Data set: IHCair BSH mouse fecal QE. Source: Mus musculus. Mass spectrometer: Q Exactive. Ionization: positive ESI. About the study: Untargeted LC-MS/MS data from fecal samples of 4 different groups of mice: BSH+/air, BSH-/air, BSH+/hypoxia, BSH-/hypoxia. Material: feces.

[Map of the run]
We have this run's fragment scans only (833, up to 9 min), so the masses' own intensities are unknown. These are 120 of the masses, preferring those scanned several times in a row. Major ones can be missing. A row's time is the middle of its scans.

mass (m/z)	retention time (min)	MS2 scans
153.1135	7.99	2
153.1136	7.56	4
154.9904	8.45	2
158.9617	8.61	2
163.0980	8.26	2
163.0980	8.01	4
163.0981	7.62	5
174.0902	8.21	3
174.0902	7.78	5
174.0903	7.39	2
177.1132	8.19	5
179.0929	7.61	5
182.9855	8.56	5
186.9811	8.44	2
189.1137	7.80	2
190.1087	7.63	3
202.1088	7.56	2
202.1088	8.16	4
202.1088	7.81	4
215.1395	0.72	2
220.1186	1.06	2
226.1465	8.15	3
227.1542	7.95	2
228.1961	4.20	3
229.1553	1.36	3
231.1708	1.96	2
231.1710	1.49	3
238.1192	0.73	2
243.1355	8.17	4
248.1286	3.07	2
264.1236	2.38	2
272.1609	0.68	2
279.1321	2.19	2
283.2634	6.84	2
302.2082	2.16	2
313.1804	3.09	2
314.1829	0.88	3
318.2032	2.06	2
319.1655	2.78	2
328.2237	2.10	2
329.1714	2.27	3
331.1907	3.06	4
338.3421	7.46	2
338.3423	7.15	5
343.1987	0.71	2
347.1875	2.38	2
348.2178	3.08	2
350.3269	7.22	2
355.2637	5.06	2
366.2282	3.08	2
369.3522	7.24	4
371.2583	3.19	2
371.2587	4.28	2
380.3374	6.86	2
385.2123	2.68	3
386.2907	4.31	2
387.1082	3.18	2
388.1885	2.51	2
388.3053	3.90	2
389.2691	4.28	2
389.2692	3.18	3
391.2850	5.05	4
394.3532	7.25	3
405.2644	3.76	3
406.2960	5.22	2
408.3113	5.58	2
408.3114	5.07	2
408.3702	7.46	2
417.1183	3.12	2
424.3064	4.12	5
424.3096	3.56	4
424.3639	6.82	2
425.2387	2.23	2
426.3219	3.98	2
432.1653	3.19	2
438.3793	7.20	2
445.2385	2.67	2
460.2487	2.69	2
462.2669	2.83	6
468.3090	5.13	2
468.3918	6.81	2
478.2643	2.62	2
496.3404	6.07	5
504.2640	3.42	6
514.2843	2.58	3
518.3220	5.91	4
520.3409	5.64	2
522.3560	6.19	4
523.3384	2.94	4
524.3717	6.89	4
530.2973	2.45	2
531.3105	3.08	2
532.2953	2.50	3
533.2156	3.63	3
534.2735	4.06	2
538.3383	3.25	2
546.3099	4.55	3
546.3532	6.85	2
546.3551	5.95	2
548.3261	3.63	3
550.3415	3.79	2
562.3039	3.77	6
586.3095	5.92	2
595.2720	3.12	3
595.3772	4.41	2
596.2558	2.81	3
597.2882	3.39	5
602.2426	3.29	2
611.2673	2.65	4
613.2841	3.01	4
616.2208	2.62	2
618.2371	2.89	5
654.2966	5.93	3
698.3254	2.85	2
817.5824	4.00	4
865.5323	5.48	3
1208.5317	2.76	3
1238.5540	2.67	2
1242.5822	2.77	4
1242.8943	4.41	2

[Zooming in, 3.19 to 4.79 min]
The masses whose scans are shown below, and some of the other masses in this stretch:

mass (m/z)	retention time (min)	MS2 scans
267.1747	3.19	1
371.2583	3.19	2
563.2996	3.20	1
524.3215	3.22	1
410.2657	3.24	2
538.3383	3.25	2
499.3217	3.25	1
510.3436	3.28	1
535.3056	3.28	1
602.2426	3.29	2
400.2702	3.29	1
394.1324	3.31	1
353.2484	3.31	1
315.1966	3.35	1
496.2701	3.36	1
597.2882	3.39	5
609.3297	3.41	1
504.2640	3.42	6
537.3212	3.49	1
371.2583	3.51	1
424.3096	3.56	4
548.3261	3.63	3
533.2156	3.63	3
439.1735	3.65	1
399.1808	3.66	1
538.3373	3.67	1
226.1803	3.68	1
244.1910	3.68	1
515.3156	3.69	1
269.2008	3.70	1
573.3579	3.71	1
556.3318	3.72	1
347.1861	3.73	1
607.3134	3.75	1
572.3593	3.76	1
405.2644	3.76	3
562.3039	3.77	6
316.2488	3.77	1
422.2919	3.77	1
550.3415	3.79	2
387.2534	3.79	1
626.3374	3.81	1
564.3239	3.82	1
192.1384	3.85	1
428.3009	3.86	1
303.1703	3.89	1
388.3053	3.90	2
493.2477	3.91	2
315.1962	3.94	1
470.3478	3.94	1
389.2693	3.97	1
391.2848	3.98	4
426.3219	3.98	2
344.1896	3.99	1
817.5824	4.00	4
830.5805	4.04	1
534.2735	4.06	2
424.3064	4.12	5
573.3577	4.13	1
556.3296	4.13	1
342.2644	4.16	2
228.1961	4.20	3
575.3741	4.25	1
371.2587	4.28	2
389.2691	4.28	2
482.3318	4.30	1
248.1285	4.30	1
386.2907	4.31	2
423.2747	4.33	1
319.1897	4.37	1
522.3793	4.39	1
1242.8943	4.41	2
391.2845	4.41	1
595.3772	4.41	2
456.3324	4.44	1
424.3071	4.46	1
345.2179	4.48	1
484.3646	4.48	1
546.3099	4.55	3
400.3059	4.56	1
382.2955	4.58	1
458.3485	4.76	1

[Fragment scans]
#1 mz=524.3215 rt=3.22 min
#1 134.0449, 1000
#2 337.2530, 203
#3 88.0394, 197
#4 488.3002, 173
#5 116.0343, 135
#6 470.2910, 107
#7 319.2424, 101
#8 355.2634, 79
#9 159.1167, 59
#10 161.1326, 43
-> Likely formula C28H45NO8 ([M+H]+, ion C28H46NO8+). Class: Steroids and steroid derivatives.
Peak assignments: 88.0394: C3H6NO2+; 116.0343: C4H6NO3+; 134.0449: C4H8NO4+; 159.1167: C12H15+; 161.1326: C12H17+; 355.2634: C24H35O2+; 470.2910: C28H40NO5+; 488.3002: C28H42NO6+

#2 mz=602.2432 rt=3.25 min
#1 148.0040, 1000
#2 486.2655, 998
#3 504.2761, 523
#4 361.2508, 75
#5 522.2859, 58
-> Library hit: CC(CCC(=O)NCCS(=O)(=O)O)C1CCC2C3CCC4CC(OS(=O)(=O)O)CCC4(C)C3CC(O)C12C; C26H45NO9S2; [M+Na]+. Could also be CC(CCC(=O)NCCS(=O)(=O)O)C1CCC2C3C(O)CC4CC(OS(=O)(=O)O)CCC4(C)C3CCC12C.
Peak assignments: 504.2761: C26H43NNaO5S+; 522.2859: C26H45NNaO6S+

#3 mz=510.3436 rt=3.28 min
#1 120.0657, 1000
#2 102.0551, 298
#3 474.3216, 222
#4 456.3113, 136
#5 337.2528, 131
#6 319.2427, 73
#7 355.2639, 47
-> Likely formula C28H47NO7 ([M+H]+, ion C28H48NO7+). Class: Steroids and steroid derivatives.
Peak assignments: 102.0551: C4H8NO2+; 120.0657: C4H10NO3+; 456.3113: C28H42NO4+; 474.3216: C28H44NO5+
Structure candidates for C28H47NO7 [M+H]+, most likely first: Thr-bMCA, CC(O)C(NC(=O)CCC(C)C1CCC2C3C(O)C(O)C4CC(O)CCC4(C)C3CCC12C)C(=O)O (in silico) 0.04; Thr-CA, CC(O)C(NC(=O)CCC(C)C1CCC2C3C(O)CC4CC(O)CCC4(C)C3CC(O)C12C)C(=O)O 0.03; CC(CCC(=O)NC(CCO)C(=O)O)C1CCC2C3C(O)C(O)C4CC(O)CCC4(C)C3CCC12C (in silico) 0.03; not listed 0.90

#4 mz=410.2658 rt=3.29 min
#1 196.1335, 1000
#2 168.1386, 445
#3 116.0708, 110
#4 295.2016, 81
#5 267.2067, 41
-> Likely formula C21H35N3O5 ([M+H]+, ion C21H36N3O5+). Class: Carboxylic acids and derivatives.
Peak assignments: 116.0708: C5H10NO2+; 168.1386: C10H18NO+; 196.1335: C11H18NO2+; 267.2067: C15H27N2O2+; 295.2016: C16H27N2O3+

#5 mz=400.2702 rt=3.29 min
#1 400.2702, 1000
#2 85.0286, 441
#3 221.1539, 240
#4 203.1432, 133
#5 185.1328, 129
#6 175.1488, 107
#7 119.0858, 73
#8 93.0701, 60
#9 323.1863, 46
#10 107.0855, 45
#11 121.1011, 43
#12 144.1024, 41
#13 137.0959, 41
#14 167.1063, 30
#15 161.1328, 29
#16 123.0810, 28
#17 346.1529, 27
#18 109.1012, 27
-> Fragments are those of a acylcarnitine. Mass fits CAR 14:2;O2, C21H37NO6, as [M+H]+. Only the carbons, unsaturation and extra oxygens of the chain are known.
Peak assignments: 85.0286: C4H5O2+; 93.0701: C7H9+; 107.0855: C8H11+; 109.1012: C8H13+; 119.0858: C9H11+; 121.1011: C9H13+; 123.0810: C8H11O+; 137.0959: C9H13O+; 144.1024: C7H14NO2+; 161.1328: C12H17+; 167.1063: C10H15O2+; 175.1488: C13H19+; 185.1328: C14H17+; 203.1432: C14H19O+; 221.1539: C14H21O2+; 323.1863: C18H27O5+; 400.2702: C21H38NO6+ precursor

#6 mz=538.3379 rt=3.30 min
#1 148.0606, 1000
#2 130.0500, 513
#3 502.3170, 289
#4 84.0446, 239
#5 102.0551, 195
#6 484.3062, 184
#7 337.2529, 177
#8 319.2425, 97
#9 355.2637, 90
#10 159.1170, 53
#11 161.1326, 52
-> Likely formula C29H47NO8 ([M+H]+, ion C29H48NO8+). Class: Steroids and steroid derivatives.
Peak assignments: 84.0446: C4H6NO+; 102.0551: C4H8NO2+; 130.0500: C5H8NO3+; 148.0606: C5H10NO4+; 159.1170: C12H15+; 161.1326: C12H17+; 355.2637: C24H35O2+; 484.3062: C29H42NO5+; 502.3170: C29H44NO6+

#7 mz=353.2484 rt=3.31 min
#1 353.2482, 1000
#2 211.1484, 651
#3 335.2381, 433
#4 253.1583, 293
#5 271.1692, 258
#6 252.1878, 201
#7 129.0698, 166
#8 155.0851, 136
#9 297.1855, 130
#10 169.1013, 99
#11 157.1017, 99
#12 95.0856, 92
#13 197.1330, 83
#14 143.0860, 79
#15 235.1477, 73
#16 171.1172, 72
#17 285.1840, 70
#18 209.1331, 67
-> Composition C24H33O2+; not identified further. May be an in-source fragment.
Peak assignments: 95.0856: C7H11+; 129.0698: C10H9+; 143.0860: C11H11+; 155.0851: C12H11+; 157.1017: C12H13+; 169.1013: C13H13+; 171.1172: C13H15+; 197.1330: C15H17+; 209.1331: C16H17+; 211.1484: C16H19+; 235.1477: C18H19+; 252.1878: C19H24+•; 253.1583: C18H21O+; 271.1692: C18H23O2+; 285.1840: C19H25O2+; 297.1855: C20H25O2+; 335.2381: C24H31O+; 353.2482: C24H33O2+ precursor

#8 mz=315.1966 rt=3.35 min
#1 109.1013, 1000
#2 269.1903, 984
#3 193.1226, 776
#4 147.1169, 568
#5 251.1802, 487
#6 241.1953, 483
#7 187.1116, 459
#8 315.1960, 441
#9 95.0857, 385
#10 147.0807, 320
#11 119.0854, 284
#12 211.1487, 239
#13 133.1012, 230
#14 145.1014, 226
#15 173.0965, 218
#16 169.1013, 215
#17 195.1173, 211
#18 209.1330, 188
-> Composition C20H27O3+; not identified further.
Peak assignments: 95.0857: C7H11+; 109.1013: C8H13+; 119.0854: C9H11+; 133.1012: C10H13+; 145.1014: C11H13+; 147.0807: C10H11O+; 147.1169: C11H15+; 169.1013: C13H13+; 173.0965: C12H13O+; 187.1116: C13H15O+; 193.1226: C12H17O2+; 195.1173: C15H15+; 209.1330: C16H17+; 211.1487: C16H19+; 241.1953: C18H25+; 251.1802: C19H23+; 269.1903: C19H25O+; 315.1960: C20H27O3+ precursor

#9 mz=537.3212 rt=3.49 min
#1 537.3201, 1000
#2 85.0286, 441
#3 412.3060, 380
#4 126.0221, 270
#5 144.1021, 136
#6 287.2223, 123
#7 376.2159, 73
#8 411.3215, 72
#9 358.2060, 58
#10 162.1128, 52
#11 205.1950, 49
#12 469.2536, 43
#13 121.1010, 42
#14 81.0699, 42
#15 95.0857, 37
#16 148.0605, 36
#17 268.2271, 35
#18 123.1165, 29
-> Likely formula C25H48N2O8S ([M+H]+, ion C25H49N2O8S+). Class: Fatty Acyls.
Peak assignments: 81.0699: C6H9+; 85.0286: C4H5O2+; 95.0857: C7H11+; 121.1010: C9H13+; 123.1165: C9H15+; 126.0221: C2H8NO3S+; 144.1021: C7H14NO2+; 148.0605: C5H10NO4+; 162.1128: C7H16NO3+; 205.1950: C15H25+; 268.2271: C16H30NO2+; 287.2223: C16H31O4+; 358.2060: C18H32NO4S+; 376.2159: C18H34NO5S+; 411.3215: C23H43N2O4+; 412.3060: C23H42NO5+; 537.3201: C25H49N2O8S+ precursor
Structure candidates for C25H48N2O8S [M+H]+, most likely first: C[N+](C)(C)CC(CC(=O)[O-])OC(=O)CCCCCCCCCCCCCCC(=O)NCCS(=O)(=O)O (in silico) 0.22; not listed 0.78

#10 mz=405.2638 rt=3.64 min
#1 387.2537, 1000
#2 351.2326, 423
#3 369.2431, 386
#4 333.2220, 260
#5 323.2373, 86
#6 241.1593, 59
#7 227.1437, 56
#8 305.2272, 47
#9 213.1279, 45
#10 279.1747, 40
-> Likely formula C24H36O5 ([M+H]+, ion C24H37O5+).
Peak assignments: 213.1279: C15H17O+; 227.1437: C16H19O+; 241.1593: C17H21O+; 305.2272: C23H29+; 323.2373: C23H31O+; 333.2220: C24H29O+; 351.2326: C24H31O2+; 369.2431: C24H33O3+; 387.2537: C24H35O4+
Structure candidates for C24H36O5 [M+H]+, most likely first: 12alpha-hydroxy-3,7-diketocholanic acid, CC(CCC(=O)O)C1CCC2C3C(=O)CC4CC(=O)CCC4(C)C3CC(O)C12C 0.15; 3alpha,12alpha-Dihydroxy-6-oxo-5beta-chol-7-en-24-oic Acid, CC(CCC(=O)O)C1CCC2C3=CC(=O)C4CC(O)CCC4(C)C3CC(O)C21C 0.09; 6,7-diketolithocholic acid, CC(CCC(=O)O)C1CCC2C3C(=O)C(=O)C4CC(O)CCC4(C)C3CCC12C 0.04; 3alpha-Hydroxy-1,7-dioxo-5beta-cholan-24-oic Acid, CC(CCC(=O)O)C1CCC2C3C(=O)CC4CC(O)CC(=O)C4(C)C3CCC12C 0.04; 2beta,3beta-Dihydroxy-6-oxo-5alpha-chol-7-en-24-oic acid, CC(CCC(=O)O)C1CCC2C3=CC(=O)C4CC(O)C(O)CC4(C)C3CCC21C 0.03; not listed 0.65

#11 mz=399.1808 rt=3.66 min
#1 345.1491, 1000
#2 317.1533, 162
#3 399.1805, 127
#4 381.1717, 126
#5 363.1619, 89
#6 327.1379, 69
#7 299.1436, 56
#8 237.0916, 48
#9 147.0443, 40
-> Composition C23H27O6+; not identified further.
Peak assignments: 147.0443: C9H7O2+; 237.0916: C16H13O2+; 299.1436: C22H19O+; 317.1533: C22H21O2+; 327.1379: C23H19O2+; 345.1491: C23H21O3+; 381.1717: C23H25O5+; 399.1805: C23H27O6+ precursor

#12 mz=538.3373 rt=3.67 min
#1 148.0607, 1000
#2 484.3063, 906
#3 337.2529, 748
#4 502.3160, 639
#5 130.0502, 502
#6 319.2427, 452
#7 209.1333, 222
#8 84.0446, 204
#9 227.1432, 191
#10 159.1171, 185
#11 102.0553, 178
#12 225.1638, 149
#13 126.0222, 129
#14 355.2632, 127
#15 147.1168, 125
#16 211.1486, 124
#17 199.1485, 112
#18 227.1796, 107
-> Likely formula C29H47NO8 ([M+H]+, ion C29H48NO8+).
Peak assignments: 84.0446: C4H6NO+; 102.0553: C4H8NO2+; 130.0502: C5H8NO3+; 147.1168: C11H15+; 148.0607: C5H10NO4+; 159.1171: C12H15+; 199.1485: C15H19+; 209.1333: C16H17+; 211.1486: C16H19+; 225.1638: C17H21+; 227.1432: C16H19O+; 227.1796: C17H23+; 355.2632: C24H35O2+; 484.3063: C29H42NO5+; 502.3160: C29H44NO6+

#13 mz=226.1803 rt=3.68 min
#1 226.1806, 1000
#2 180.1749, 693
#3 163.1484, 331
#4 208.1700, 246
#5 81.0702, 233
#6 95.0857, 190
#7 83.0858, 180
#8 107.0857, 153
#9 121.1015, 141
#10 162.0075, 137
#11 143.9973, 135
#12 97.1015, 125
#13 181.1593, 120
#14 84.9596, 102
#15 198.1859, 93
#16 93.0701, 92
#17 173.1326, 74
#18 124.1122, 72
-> Composition C13H24NO2+; not identified further.
Peak assignments: 81.0702: C6H9+; 83.0858: C6H11+; 93.0701: C7H9+; 95.0857: C7H11+; 97.1015: C7H13+; 107.0857: C8H11+; 121.1015: C9H13+; 124.1122: C8H14N+; 163.1484: C12H19+; 173.1326: C13H17+; 180.1749: C12H22N+; 181.1593: C12H21O+; 198.1859: C12H24NO+; 208.1700: C13H22NO+; 226.1806: C13H24NO2+ precursor

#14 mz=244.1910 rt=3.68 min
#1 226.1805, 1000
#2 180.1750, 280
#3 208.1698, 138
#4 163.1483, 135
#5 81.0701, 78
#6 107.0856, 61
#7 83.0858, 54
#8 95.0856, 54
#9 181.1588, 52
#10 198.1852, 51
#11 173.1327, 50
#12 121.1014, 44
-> Likely formula C13H25NO3 ([M+H]+, ion C13H26NO3+). Class: Fatty Acyls.
Peak assignments: 81.0701: C6H9+; 83.0858: C6H11+; 95.0856: C7H11+; 107.0856: C8H11+; 121.1014: C9H13+; 163.1483: C12H19+; 173.1327: C13H17+; 180.1750: C12H22N+; 181.1588: C12H21O+; 198.1852: C12H24NO+; 208.1698: C13H22NO+; 226.1805: C13H24NO2+
Structure candidates for C13H25NO3 [M+H]+, most likely first: 13-amino-13-oxotridecanoic acid, NC(=O)CCCCCCCCCCCC(=O)O (in silico) 0.21; not listed 0.79

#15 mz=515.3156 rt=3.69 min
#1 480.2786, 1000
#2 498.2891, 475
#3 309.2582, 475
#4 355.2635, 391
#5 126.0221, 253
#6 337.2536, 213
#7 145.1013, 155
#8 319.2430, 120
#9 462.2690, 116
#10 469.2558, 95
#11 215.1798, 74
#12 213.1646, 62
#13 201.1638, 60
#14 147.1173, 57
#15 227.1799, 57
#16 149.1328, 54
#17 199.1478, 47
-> Composition C26H47N2O6S+; not identified further. Class: Steroids and steroid derivatives.
Peak assignments: 126.0221: C2H8NO3S+; 145.1013: C11H13+; 147.1173: C11H15+; 149.1328: C11H17+; 199.1478: C15H19+; 201.1638: C15H21+; 213.1646: C16H21+; 215.1798: C16H23+; 227.1799: C17H23+; 309.2582: C23H33+; 355.2635: C24H35O2+; 462.2690: C26H40NO4S+; 480.2786: C26H42NO5S+; 498.2891: C26H44NO6S+

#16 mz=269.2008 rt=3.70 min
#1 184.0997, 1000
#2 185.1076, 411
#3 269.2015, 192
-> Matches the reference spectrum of 6PPD. Formula C18H24N2, ion [M+H]+, structure CC(C)CC(C)Nc1ccc(Nc2ccccc2)cc1.
Peak assignments: 184.0997: C12H12N2+•; 185.1076: C12H13N2+; 269.2015: C18H25N2+ precursor

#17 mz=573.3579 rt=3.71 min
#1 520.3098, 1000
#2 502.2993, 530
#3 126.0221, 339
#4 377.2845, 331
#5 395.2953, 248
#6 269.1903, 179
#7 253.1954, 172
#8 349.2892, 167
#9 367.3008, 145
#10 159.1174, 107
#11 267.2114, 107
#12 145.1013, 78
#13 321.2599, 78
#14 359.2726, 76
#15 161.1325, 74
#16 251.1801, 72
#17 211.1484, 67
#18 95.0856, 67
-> Likely formula C29H49NO7S ([M+NH4]+, ion C29H53N2O7S+).
Peak assignments: 95.0856: C7H11+; 126.0221: C2H8NO3S+; 145.1013: C11H13+; 159.1174: C12H15+; 161.1325: C12H17+; 211.1484: C16H19+; 253.1954: C19H25+; 267.2114: C20H27+; 269.1903: C19H25O+; 321.2599: C21H37S+; 367.3008: C26H39O+; 502.2993: C29H44NO4S+; 520.3098: C29H46NO5S+

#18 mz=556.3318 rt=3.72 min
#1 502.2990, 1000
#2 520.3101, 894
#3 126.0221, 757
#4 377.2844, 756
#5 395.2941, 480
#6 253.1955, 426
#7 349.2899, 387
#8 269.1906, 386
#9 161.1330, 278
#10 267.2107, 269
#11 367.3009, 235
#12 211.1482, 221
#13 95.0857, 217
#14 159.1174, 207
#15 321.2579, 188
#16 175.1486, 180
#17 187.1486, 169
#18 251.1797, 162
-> Appears at about the same time as scan 17, and the two masses fit one molecule, C29H49NO7S, as [M+NH4]+ there and [M+H]+ here. The ion is then C29H50NO7S+.
Peak assignments: 95.0857: C7H11+; 126.0221: C2H8NO3S+; 159.1174: C12H15+; 161.1330: C12H17+; 175.1486: C13H19+; 187.1486: C14H19+; 211.1482: C16H19+; 251.1797: C19H23+; 253.1955: C19H25+; 267.2107: C20H27+; 269.1906: C19H25O+; 349.2899: C26H37+; 367.3009: C26H39O+; 377.2844: C27H37O+; 395.2941: C27H39O2+; 502.2990: C29H44NO4S+; 520.3101: C29H46NO5S+

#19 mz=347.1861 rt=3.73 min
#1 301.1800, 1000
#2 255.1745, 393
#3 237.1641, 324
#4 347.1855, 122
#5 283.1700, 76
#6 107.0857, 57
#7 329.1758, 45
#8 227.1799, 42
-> Likely formula C20H26O5 ([M+H]+, ion C20H27O5+).
Peak assignments: 107.0857: C8H11+; 227.1799: C17H23+; 237.1641: C18H21+; 255.1745: C18H23O+; 283.1700: C19H23O2+; 301.1800: C19H25O3+; 329.1758: C20H25O4+; 347.1855: C20H27O5+ precursor
Structure candidates for C20H26O5 [M+H]+, most likely first: C=C1CC23CC1C(=O)CC2C1(C)CCCC(C)(C(=O)O)C1C3C(=O)O 0.06; Gibberellin A37, C=C1CC23CC1CCC2C12CCC(O)C(C)(C(=O)OC1)C2C3C(=O)O 0.05; not listed 0.89

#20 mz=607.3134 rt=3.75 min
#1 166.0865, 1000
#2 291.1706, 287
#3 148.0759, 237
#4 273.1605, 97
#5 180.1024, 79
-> Composition C33H43N4O7+; not identified further. Class: Tetrapyrroles and derivatives.
Peak assignments: 148.0759: C9H10NO+; 166.0865: C9H12NO2+; 180.1024: C10H14NO2+; 273.1605: C16H21N2O2+; 291.1706: C16H23N2O3+

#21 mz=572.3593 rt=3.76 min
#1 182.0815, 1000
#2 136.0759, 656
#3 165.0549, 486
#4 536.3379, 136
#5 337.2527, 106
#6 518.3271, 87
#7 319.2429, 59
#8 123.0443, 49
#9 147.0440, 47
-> Likely formula C33H49NO7 ([M+H]+, ion C33H50NO7+). Class: Steroids and steroid derivatives.
Peak assignments: 123.0443: C7H7O2+; 136.0759: C8H10NO+; 147.0440: C9H7O2+; 165.0549: C9H9O3+; 182.0815: C9H12NO3+; 319.2429: C24H31+; 337.2527: C24H33O+; 518.3271: C33H44NO4+; 536.3379: C33H46NO5+

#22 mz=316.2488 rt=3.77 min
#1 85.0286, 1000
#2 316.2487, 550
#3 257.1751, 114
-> Lipid: CAR 10:0 (C17H33NO4, [M+H]+).
Peak assignments: 85.0286: C4H5O2+; 257.1751: C14H25O4+; 316.2487: C17H34NO4+ precursor

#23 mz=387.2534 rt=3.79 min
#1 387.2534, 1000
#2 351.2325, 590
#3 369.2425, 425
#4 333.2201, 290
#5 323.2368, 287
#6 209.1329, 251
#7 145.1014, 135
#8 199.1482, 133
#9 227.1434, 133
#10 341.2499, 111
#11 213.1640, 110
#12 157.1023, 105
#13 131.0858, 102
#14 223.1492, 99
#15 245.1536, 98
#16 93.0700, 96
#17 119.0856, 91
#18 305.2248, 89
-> Elutes with scan 10, and the two masses fit one molecule, C24H36O5, as [M+H]+ there and [M+H-H2O]+ here. That would make the ion C24H35O4+.
Peak assignments: 93.0700: C7H9+; 119.0856: C9H11+; 131.0858: C10H11+; 145.1014: C11H13+; 157.1023: C12H13+; 199.1482: C15H19+; 209.1329: C16H17+; 213.1640: C16H21+; 223.1492: C17H19+; 227.1434: C16H19O+; 245.1536: C16H21O2+; 323.2368: C23H31O+; 333.2201: C24H29O+; 351.2325: C24H31O2+; 369.2425: C24H33O3+; 387.2534: C24H35O4+ precursor

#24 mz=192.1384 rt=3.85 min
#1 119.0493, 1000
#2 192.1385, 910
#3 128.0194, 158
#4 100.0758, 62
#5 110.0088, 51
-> Composition C12H18NO+; not identified further. Class: Benzene and substituted derivatives.
Peak assignments: 100.0758: C5H10NO+; 119.0493: C8H7O+; 192.1385: C12H18NO+ precursor

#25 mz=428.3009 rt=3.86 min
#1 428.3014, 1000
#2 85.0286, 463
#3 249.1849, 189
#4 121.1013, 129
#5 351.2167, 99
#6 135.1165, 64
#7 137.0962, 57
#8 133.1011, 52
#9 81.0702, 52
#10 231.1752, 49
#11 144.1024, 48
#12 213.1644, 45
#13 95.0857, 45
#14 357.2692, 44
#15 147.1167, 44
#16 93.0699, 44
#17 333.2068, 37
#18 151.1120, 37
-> Lipid: CAR 16:2;O2 (C23H41NO6, [M+H]+). The places of the oxygens and of any double bond are not determined.
Peak assignments: 81.0702: C6H9+; 85.0286: C4H5O2+; 93.0699: C7H9+; 95.0857: C7H11+; 121.1013: C9H13+; 133.1011: C10H13+; 135.1165: C10H15+; 137.0962: C9H13O+; 144.1024: C7H14NO2+; 147.1167: C11H15+; 151.1120: C10H15O+; 213.1644: C16H21+; 231.1752: C16H23O+; 249.1849: C16H25O2+; 333.2068: C20H29O4+; 351.2167: C20H31O5+; 428.3014: C23H42NO6+ precursor

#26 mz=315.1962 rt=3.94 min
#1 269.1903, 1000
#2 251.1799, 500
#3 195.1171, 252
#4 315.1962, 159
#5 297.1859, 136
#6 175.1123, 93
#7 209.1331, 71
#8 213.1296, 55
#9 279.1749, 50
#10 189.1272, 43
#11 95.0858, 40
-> Composition C20H27O3+; not identified further. Class: Prenol lipids.
Peak assignments: 95.0858: C7H11+; 175.1123: C12H15O+; 189.1272: C13H17O+; 195.1171: C15H15+; 209.1331: C16H17+; 251.1799: C19H23+; 269.1903: C19H25O+; 279.1749: C20H23O+; 297.1859: C20H25O2+; 315.1962: C20H27O3+ precursor

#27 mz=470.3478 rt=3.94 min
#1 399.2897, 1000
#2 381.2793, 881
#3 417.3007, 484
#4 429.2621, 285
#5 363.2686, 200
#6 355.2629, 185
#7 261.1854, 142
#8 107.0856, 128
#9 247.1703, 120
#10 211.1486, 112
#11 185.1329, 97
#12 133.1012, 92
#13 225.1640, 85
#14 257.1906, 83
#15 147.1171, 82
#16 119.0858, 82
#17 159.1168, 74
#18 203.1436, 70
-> Likely formula C26H44O6 ([M+NH4]+, ion C26H48NO6+). Class: Steroids and steroid derivatives.
Peak assignments: 107.0856: C8H11+; 119.0858: C9H11+; 133.1012: C10H13+; 147.1171: C11H15+; 159.1168: C12H15+; 185.1329: C14H17+; 203.1436: C14H19O+; 211.1486: C16H19+; 225.1640: C17H21+; 247.1703: C16H23O2+; 257.1906: C18H25O+; 355.2629: C24H35O2+; 381.2793: C26H37O2+; 399.2897: C26H39O3+; 417.3007: C26H41O4+
Structure candidates for C26H44O6 [M+NH4]+, most likely first: CCC1C(O)C2C(CC(O)C3(C)C2CC(O)C3C(C)CCC(=O)O)C2(C)CCC(O)CC12 0.10; CCC1C(O)C2C(CC(O)C3(C)C(CCC(CO)C(=O)O)CCC23)C2(C)CCC(O)CC12 0.03; CCC1C(O)C2C(CC(O)C3(C)C(C(C)CC(O)C(=O)O)CCC23)C2(C)CCC(O)CC12 0.03; CC(O)C1C(O)C2C(CC(O)C3(C)C(C(C)CCC(=O)O)CCC23)C2(C)CCC(O)CC12 (in silico) 0.03; not listed 0.81

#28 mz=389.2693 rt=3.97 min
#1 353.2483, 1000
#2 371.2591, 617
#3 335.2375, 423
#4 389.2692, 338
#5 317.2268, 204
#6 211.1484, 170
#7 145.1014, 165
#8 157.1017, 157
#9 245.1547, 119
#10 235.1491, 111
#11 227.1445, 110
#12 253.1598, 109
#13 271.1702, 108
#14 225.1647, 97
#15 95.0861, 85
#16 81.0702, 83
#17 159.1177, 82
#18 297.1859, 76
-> Composition C24H37O4+; not identified further. Class: Steroids and steroid derivatives. May be an in-source fragment.
Peak assignments: 81.0702: C6H9+; 95.0861: C7H11+; 145.1014: C11H13+; 157.1017: C12H13+; 159.1177: C12H15+; 211.1484: C16H19+; 225.1647: C17H21+; 245.1547: C16H21O2+; 271.1702: C18H23O2+; 317.2268: C24H29+; 335.2375: C24H31O+; 353.2483: C24H33O2+; 371.2591: C24H35O3+; 389.2692: C24H37O4+ precursor

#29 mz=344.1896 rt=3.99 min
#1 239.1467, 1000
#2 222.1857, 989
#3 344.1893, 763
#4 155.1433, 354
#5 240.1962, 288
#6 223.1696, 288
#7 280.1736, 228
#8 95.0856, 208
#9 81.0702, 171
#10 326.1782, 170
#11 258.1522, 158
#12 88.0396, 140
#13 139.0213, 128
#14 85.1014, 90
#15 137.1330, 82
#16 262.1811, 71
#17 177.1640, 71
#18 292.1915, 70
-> Likely formula C17H29NO4S ([M+H]+, ion C17H30NO4S+). Class: Carboxylic acids and derivatives.
Peak assignments: 81.0702: C6H9+; 85.1014: C6H13+; 88.0396: C3H6NO2+; 95.0856: C7H11+; 137.1330: C10H17+; 139.0213: C7H7OS+; 155.1433: C10H19O+; 177.1640: C13H21+; 222.1857: C14H24NO+; 223.1696: C14H23O2+; 239.1467: C14H23OS+; 240.1962: C14H26NO2+; 258.1522: C13H24NO2S+; 262.1811: C16H24NO2+; 280.1736: C16H26NOS+; 292.1915: C17H26NO3+; 326.1782: C17H28NO3S+; 344.1893: C17H30NO4S+ precursor

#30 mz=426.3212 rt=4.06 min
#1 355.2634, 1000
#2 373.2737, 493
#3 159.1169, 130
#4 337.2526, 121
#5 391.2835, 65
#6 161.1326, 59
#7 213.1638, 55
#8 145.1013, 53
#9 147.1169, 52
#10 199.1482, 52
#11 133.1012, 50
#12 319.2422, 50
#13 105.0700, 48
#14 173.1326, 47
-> [M+NH4]+ of C24H40O5, probably Muricholic acid, CC(CCC(=O)O)C1CCC2C3C(O)C(O)C4CC(O)CCC4(C)C3CCC12C. Class: Steroids and steroid derivatives.
Peak assignments: 105.0700: C8H9+; 133.1012: C10H13+; 145.1013: C11H13+; 147.1169: C11H15+; 159.1169: C12H15+; 161.1326: C12H17+; 173.1326: C13H17+; 199.1482: C15H19+; 213.1638: C16H21+; 337.2526: C24H33O+; 355.2634: C24H35O2+; 373.2737: C24H37O3+; 391.2835: C24H39O4+
Structure candidates for C24H40O5 [M+NH4]+, most likely first: Muricholic acid, CC(CCC(=O)O)C1CCC2C3C(O)C(O)C4CC(O)CCC4(C)C3CCC12C 0.73; CC(CCC(=O)O)C1CCC2C3C(O)CC4CC(O)CCC4(C)C3C(O)CC12C 0.05; not listed 0.22

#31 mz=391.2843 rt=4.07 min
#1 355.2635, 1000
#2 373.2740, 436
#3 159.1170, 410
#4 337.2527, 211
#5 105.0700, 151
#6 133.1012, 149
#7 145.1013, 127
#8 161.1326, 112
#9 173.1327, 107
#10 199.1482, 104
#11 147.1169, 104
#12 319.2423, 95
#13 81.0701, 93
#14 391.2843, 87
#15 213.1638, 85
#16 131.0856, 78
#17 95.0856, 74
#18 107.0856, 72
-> Elutes with scan 30, and together they fit one molecule, C24H40O5, as [M+NH4]+ there and [M+H-H2O]+ here. The ion is then C24H39O4+.
Peak assignments: 81.0701: C6H9+; 95.0856: C7H11+; 105.0700: C8H9+; 107.0856: C8H11+; 131.0856: C10H11+; 133.1012: C10H13+; 145.1013: C11H13+; 147.1169: C11H15+; 159.1170: C12H15+; 161.1326: C12H17+; 173.1327: C13H17+; 199.1482: C15H19+; 213.1638: C16H21+; 319.2423: C24H31+; 337.2527: C24H33O+; 355.2635: C24H35O2+; 373.2740: C24H37O3+; 391.2843: C24H39O4+ precursor

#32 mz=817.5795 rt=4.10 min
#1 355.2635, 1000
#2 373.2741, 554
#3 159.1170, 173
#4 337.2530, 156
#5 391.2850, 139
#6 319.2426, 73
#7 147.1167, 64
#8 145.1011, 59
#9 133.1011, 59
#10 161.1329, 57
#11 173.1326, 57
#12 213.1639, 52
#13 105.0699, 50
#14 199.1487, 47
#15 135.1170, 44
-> Elutes with scan 30, and the two masses fit one molecule, C24H40O5, as [M+NH4]+ there and [2M+H]+ here. So this ion is probably C48H81O10+.
Peak assignments: 105.0699: C8H9+; 133.1011: C10H13+; 135.1170: C10H15+; 145.1011: C11H13+; 147.1167: C11H15+; 159.1170: C12H15+; 161.1329: C12H17+; 173.1326: C13H17+; 199.1487: C15H19+; 213.1639: C16H21+; 319.2426: C24H31+; 337.2530: C24H33O+; 355.2635: C24H35O2+; 373.2741: C24H37O3+; 391.2850: C24H39O4+
Structure candidates for C24H40O5 [2M+H]+, most likely first: Muricholic acid, CC(CCC(=O)O)C1CCC2C3C(O)C(O)C4CC(O)CCC4(C)C3CCC12C 0.28; 3a,4b,7a-trihydroxy-5b-cholanoic acid, CC(CCC(=O)O)C1CCC2C3C(O)CC4C(O)C(O)CCC4(C)C3CCC12C 0.04; 3beta,5alpha,6beta-Trihydroxycholan-24-oic Acid, CC(CCC(=O)O)C1CCC2C3CC(O)C4(O)CC(O)CCC4(C)C3CCC12C 0.03; not listed 0.65

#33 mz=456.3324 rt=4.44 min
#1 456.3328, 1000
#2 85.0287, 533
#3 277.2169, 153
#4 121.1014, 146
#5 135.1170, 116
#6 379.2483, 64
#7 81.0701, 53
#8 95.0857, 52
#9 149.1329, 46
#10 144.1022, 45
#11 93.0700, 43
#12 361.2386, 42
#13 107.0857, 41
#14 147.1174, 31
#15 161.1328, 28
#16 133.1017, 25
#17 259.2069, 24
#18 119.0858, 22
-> acylcarnitine; CAR 18:2;O2; C25H45NO6; [M+H]+.
Peak assignments: 81.0701: C6H9+; 85.0287: C4H5O2+; 93.0700: C7H9+; 95.0857: C7H11+; 107.0857: C8H11+; 119.0858: C9H11+; 121.1014: C9H13+; 133.1017: C10H13+; 135.1170: C10H15+; 144.1022: C7H14NO2+; 147.1174: C11H15+; 149.1329: C11H17+; 161.1328: C12H17+; 277.2169: C18H29O2+; 361.2386: C22H33O4+; 379.2483: C22H35O5+; 456.3328: C25H46NO6+ precursor

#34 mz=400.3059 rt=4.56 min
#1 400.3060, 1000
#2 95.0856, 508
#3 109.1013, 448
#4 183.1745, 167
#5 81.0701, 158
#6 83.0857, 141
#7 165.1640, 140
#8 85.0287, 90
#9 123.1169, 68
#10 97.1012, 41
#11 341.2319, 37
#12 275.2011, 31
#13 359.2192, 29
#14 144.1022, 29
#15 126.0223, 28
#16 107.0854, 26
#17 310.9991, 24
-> Ion formula probably C22H42NO5+.
Peak assignments: 81.0701: C6H9+; 83.0857: C6H11+; 85.0287: C4H5O2+; 95.0856: C7H11+; 97.1012: C7H13+; 107.0854: C8H11+; 109.1013: C8H13+; 123.1169: C9H15+; 144.1022: C7H14NO2+; 165.1640: C12H21+; 183.1745: C12H23O+; 341.2319: C19H33O5+; 400.3060: C22H42NO5+ precursor

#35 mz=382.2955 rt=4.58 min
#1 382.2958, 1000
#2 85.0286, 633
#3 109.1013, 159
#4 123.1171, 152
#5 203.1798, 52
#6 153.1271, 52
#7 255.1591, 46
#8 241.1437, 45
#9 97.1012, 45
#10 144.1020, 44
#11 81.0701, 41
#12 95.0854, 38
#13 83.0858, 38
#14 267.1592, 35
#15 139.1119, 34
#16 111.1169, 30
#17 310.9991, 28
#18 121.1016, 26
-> Composition C22H40NO4+; not identified further.
Peak assignments: 81.0701: C6H9+; 83.0858: C6H11+; 85.0286: C4H5O2+; 95.0854: C7H11+; 97.1012: C7H13+; 109.1013: C8H13+; 111.1169: C8H15+; 121.1016: C9H13+; 123.1171: C9H15+; 139.1119: C9H15O+; 144.1020: C7H14NO2+; 153.1271: C10H17O+; 203.1798: C15H23+; 241.1437: C13H21O4+; 255.1591: C14H23O4+; 267.1592: C15H23O4+; 382.2958: C22H40NO4+ precursor

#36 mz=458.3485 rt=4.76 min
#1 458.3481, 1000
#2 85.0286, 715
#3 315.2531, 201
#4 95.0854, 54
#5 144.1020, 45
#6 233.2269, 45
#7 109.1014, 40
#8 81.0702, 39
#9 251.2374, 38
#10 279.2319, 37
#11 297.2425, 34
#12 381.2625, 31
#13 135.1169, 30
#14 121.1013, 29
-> [M+H]+ of CAR 18:1;O2, C25H47NO6 (rule-based lipid annotation).
Peak assignments: 81.0702: C6H9+; 85.0286: C4H5O2+; 95.0854: C7H11+; 109.1014: C8H13+; 121.1013: C9H13+; 135.1169: C10H15+; 144.1020: C7H14NO2+; 233.2269: C17H29+; 251.2374: C17H31O+; 279.2319: C18H31O2+; 297.2425: C18H33O3+; 315.2531: C18H35O4+; 381.2625: C22H37O5+; 458.3481: C25H48NO6+ precursor

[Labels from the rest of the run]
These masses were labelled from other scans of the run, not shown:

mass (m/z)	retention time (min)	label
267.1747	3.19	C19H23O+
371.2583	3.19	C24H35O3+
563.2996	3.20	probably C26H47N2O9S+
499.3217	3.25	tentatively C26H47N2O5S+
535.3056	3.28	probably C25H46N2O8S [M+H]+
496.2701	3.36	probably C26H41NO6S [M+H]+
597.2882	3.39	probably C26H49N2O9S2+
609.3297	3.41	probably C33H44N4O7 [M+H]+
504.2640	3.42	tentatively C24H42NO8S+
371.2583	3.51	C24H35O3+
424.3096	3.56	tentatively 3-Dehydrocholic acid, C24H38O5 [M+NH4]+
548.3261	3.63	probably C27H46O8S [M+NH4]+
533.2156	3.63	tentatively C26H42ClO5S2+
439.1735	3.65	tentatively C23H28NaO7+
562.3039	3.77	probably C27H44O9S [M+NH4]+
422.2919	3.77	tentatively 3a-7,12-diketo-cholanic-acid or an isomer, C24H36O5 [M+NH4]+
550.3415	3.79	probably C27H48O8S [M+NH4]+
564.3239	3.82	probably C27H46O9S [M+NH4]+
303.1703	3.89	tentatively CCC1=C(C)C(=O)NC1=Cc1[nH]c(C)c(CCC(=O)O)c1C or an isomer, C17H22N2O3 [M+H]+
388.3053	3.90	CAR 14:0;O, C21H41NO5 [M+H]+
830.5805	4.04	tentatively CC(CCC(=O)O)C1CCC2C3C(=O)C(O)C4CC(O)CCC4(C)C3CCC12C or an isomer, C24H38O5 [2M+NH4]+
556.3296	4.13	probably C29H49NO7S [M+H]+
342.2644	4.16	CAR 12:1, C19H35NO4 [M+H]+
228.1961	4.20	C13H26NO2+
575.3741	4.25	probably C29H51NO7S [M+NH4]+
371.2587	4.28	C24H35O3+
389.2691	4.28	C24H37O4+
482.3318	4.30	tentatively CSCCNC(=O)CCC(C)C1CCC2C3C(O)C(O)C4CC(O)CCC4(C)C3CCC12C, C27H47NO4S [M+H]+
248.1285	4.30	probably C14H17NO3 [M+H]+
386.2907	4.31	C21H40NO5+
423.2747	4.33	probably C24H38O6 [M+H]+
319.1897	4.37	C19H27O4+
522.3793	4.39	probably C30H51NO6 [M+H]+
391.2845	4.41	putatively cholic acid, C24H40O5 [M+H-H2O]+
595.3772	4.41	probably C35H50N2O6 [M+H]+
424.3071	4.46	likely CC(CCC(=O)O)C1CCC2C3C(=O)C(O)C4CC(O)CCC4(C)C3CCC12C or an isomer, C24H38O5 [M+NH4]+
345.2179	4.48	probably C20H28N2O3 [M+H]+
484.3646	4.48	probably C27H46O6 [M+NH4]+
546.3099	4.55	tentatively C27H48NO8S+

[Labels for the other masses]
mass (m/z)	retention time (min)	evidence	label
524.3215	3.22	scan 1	probably C28H45NO8 [M+H]+
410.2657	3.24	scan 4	probably C21H35N3O5 [M+H]+
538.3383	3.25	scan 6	probably C29H47NO8 [M+H]+
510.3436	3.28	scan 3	probably C28H47NO7 [M+H]+
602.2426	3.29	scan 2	putatively CC(CCC(=O)NCCS(=O)(=O)O)C1CCC2C3CCC4CC(OS(=O)(=O)O)CCC4(C)C3CC(O)C12C or an isomer, C26H45NO9S2 [M+Na]+
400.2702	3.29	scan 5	CAR 14:2;O2, C21H37NO6 [M+H]+
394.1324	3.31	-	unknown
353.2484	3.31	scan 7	C24H33O2+
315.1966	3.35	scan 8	C20H27O3+
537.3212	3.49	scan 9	probably C25H48N2O8S [M+H]+
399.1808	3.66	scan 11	C23H27O6+
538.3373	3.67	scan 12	probably C29H47NO8 [M+H]+
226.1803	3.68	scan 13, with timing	probably [M+H-H2O]+ of the molecule that gives 244.1910 (C13H25NO3)
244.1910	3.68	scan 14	probably C13H25NO3 [M+H]+
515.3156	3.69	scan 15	C26H47N2O6S+
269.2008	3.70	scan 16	putatively 6PPD, C18H24N2 [M+H]+, usually a lab contaminant
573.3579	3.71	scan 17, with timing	probably [M+NH4]+ of the molecule that gives 556.3318 (C29H49NO7S)
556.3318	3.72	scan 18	probably C29H49NO7S [M+H]+
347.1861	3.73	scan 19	probably C20H26O5 [M+H]+
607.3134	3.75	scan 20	C33H43N4O7+
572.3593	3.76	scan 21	probably C33H49NO7 [M+H]+
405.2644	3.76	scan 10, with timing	probably [M+H]+ of the molecule that gives 422.2919 (tentatively 3a-7,12-diketo-cholanic-acid or an isomer)
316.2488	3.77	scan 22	CAR 10:0, C17H33NO4 [M+H]+
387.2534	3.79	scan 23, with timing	probably [M+H-H2O]+ of the molecule that gives 422.2919 (tentatively 3a-7,12-diketo-cholanic-acid or an isomer)
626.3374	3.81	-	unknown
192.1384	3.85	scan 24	C12H18NO+
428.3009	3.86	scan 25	CAR 16:2;O2, C23H41NO6 [M+H]+
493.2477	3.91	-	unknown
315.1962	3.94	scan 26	C20H27O3+
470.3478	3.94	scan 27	probably C26H44O6 [M+NH4]+
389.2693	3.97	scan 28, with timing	probably [M+H-H2O]+ of the molecule that gives 830.5805 (C24H38O5)
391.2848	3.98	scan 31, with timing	probably [M+H-H2O]+ of the molecule that gives 426.3219 (likely Muricholic acid)
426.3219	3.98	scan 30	likely Muricholic acid, C24H40O5 [M+NH4]+
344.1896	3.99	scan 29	probably C17H29NO4S [M+H]+
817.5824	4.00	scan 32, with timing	probably [2M+H]+ of the molecule that gives 426.3219 (likely Muricholic acid)
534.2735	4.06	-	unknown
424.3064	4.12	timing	probably [M+NH4]+ of the molecule that gives 830.5805 (C24H38O5)
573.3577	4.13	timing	probably [M+NH4]+ of the molecule that gives 556.3296 (C29H49NO7S)
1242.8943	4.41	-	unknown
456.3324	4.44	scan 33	CAR 18:2;O2, C25H45NO6 [M+H]+
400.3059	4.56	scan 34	tentatively C22H42NO5+
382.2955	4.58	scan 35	C22H40NO4+
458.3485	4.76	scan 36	CAR 18:1;O2, C25H47NO6 [M+H]+

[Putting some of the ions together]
- At 3.68 min, 2 masses probably come from one molecule, C13H25NO3: 244.1910 [M+H]+ and 226.1803 [M+H-H2O]+.
- At 3.72 min, 2 masses probably come from one molecule, C29H49NO7S: 556.3318 [M+H]+ and 573.3579 [M+NH4]+.
- At 3.77 min, 3 masses probably come from one molecule, tentatively 3a-7,12-diketo-cholanic-acid or an isomer (C24H36O5): 422.2919 [M+NH4]+, 405.2644 [M+H]+ and 387.2534 [M+H-H2O]+.
- At 3.98 min, 3 masses probably come from one molecule, likely Muricholic acid (C24H40O5): 426.3219 [M+NH4]+, 391.2848 [M+H-H2O]+ and 817.5824 [2M+H]+.
- At 4.04 min, 3 masses probably come from one molecule, tentatively CC(CCC(=O)O)C1CCC2C3C(=O)C(O)C4CC(O)CCC4(C)C3CCC12C or an isomer (C24H38O5): 830.5805 [2M+NH4]+, 424.3064 [M+NH4]+ and 389.2693 [M+H-H2O]+.
- At 4.13 min, 2 masses probably come from one molecule, C29H49NO7S: 556.3296 [M+H]+ and 573.3577 [M+NH4]+.